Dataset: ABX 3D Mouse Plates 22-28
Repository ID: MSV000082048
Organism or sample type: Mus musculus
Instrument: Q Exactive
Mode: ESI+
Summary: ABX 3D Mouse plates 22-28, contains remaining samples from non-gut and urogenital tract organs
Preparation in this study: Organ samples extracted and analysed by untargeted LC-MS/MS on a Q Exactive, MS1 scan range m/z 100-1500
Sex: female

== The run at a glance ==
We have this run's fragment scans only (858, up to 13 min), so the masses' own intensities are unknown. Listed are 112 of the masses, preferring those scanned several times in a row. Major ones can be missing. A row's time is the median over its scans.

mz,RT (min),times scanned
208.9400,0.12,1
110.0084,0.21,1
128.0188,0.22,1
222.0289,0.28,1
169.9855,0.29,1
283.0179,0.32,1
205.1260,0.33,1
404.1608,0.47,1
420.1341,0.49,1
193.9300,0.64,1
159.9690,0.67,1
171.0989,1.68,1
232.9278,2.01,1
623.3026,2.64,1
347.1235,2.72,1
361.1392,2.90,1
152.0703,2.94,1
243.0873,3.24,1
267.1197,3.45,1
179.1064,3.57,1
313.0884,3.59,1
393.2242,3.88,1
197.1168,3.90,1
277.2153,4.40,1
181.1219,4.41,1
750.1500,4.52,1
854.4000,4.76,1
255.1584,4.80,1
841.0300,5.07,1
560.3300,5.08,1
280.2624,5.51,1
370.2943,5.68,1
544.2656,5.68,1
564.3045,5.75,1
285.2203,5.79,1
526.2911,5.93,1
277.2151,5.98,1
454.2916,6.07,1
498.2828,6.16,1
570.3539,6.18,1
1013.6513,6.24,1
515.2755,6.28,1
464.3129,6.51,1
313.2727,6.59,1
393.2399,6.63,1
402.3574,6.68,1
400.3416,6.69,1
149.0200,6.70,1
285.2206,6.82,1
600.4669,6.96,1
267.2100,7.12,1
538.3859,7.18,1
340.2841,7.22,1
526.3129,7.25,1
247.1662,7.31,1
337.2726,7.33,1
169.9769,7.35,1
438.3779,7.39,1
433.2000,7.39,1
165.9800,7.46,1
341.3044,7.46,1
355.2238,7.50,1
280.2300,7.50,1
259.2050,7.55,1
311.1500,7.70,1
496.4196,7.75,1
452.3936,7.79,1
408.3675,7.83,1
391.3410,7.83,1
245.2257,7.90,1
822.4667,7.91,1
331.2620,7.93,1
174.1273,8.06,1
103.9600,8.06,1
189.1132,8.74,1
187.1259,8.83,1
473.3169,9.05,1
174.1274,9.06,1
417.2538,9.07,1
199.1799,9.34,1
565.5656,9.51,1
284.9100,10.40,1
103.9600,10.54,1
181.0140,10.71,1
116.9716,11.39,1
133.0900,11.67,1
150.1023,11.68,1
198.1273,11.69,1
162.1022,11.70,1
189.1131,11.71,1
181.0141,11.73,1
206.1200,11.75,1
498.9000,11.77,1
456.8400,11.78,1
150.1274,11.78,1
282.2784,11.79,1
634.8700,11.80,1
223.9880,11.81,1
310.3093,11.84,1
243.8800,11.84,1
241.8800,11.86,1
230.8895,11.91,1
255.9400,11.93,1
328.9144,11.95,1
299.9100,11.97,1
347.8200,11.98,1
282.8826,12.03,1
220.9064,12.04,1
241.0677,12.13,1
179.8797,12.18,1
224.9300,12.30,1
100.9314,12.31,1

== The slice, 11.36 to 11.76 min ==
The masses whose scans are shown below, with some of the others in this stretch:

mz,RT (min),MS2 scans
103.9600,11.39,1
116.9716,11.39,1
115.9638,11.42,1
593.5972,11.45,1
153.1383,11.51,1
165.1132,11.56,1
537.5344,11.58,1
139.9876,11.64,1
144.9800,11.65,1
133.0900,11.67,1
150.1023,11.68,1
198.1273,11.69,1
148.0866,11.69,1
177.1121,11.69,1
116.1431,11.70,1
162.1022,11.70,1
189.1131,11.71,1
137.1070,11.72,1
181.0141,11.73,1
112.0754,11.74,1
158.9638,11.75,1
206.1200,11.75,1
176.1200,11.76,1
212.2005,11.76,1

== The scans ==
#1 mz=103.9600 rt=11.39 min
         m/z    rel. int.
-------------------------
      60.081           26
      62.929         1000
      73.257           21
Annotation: Likely inorganic or metal-containing ion. This scan alone may not settle the call. Estimated probability 0.78.

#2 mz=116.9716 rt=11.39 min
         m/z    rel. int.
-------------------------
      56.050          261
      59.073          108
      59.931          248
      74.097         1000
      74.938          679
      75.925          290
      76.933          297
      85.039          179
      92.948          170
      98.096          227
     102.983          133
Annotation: Likely inorganic or metal-containing ion. Estimated probability 0.80.

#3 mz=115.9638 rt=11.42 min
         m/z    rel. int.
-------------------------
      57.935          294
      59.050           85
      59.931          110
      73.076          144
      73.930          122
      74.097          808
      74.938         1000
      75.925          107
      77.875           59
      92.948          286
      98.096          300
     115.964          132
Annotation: Likely inorganic or metal-containing ion. Estimated probability 0.80.

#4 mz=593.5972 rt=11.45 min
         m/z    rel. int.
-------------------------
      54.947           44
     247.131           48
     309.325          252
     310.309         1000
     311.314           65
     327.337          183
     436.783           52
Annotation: [M+H]+ of C38H76N2O2; probably CCCCCCCCCCCCCCCCCC(=O)NCCNC(=O)CCCCCCCCCCCCCCCCC or a near isomer. Estimated probability 0.75.
Assigned peaks: m/z 309.325 C20H41N2+; m/z 310.309 C20H40NO+; m/z 327.337 C20H43N2O+

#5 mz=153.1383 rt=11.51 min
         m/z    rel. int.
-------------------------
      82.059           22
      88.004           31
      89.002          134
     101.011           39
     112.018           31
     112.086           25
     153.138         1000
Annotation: Tentative composition C9H17N2+. This scan alone may not settle the call.

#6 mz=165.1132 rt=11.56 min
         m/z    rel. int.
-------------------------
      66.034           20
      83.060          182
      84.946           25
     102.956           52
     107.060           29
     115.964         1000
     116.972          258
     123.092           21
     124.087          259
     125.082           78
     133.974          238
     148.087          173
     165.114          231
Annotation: Tentative composition C8H13N4+. This scan alone may not settle the call. Much of the strong signal is not assigned to this ion.

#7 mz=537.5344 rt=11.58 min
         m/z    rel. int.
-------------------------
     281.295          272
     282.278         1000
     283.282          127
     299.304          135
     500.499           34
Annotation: [M+H]+ of C34H68N2O2; a weak lead is N-[2-(hexadecanoylamino)ethyl]hexadecanamide, CCCCCCCCCCCCCCCC(=O)NCCNC(=O)CCCCCCCCCCCCCCC or something close to it. Estimated probability 0.68.
Assigned peaks: m/z 281.295 C18H37N2+; m/z 282.278 C18H36NO+; m/z 299.304 C18H39N2O+

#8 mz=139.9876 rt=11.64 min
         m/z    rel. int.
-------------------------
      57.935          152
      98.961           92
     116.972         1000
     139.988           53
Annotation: Likely inorganic or metal-containing ion. Estimated probability 0.80.

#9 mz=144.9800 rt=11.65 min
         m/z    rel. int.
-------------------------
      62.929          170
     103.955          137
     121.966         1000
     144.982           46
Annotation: Likely inorganic or metal-containing ion. This scan alone may not settle the call. Estimated probability 0.72.

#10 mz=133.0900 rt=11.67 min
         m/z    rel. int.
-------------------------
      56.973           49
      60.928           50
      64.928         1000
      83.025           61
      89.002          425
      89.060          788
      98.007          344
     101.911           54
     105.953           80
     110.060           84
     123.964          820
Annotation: No confident formula. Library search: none.

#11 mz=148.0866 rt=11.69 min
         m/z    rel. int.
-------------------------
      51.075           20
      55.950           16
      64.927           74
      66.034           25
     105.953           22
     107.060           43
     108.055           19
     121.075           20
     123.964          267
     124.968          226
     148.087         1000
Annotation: Tentative composition C8H10N3+.

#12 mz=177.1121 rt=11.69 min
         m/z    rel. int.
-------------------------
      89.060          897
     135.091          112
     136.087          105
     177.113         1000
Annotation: Tentative composition C8H17O4+. This scan alone may not settle the call. Estimated probability 0.88.
Assigned peaks: m/z 89.060 C4H9O2+ (C4H8O2 lost); m/z 177.113 precursor

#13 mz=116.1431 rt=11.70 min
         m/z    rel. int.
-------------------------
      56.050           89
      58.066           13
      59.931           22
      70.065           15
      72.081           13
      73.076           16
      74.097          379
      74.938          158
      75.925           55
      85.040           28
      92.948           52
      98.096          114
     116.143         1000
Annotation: Likely formula C7H17N ([M+H]+, ion C7H18N+).

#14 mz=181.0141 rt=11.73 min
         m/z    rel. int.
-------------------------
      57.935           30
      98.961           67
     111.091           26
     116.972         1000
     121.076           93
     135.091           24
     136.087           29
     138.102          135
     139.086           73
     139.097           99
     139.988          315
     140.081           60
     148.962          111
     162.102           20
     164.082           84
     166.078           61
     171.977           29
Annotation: Probably not a sample metabolite as such: nickel adduct ion, NiC6H9N3+. Estimated probability 0.54.

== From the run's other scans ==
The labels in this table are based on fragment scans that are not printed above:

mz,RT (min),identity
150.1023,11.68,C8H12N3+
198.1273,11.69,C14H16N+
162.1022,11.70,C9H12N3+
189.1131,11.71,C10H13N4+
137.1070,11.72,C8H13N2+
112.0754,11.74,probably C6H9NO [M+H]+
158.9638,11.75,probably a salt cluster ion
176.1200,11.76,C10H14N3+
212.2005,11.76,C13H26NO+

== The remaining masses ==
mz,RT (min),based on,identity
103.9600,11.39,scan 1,probably an inorganic or metal-containing ion
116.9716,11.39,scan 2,probably an inorganic or metal-containing ion
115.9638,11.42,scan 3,probably an inorganic or metal-containing ion
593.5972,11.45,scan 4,"likely CCCCCCCCCCCCCCCCCC(=O)NCCNC(=O)CCCCCCCCCCCCCCCCC or an isomer, C38H76N2O2 [M+H]+, usually a lab contaminant"
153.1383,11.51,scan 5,tentatively C9H17N2+
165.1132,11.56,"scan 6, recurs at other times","tentatively C8H13N4+ (the spectrum may be mixed) (perhaps background, or a peak's tail)"
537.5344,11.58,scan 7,"tentatively N-[2-(hexadecanoylamino)ethyl]hexadecanamide or an isomer, C34H68N2O2 [M+H]+, usually a lab contaminant"
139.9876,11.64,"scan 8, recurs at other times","probably an inorganic or metal-containing ion (perhaps background, or a peak's tail)"
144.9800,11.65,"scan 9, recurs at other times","probably an inorganic or metal-containing ion (perhaps background, or a peak's tail)"
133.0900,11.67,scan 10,no label
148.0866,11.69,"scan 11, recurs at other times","tentatively C8H10N3+ (perhaps background, or a peak's tail)"
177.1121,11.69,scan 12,tentatively C8H17O4+
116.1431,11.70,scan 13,probably C7H17N [M+H]+
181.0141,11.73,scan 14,probably a nickel adduct ion
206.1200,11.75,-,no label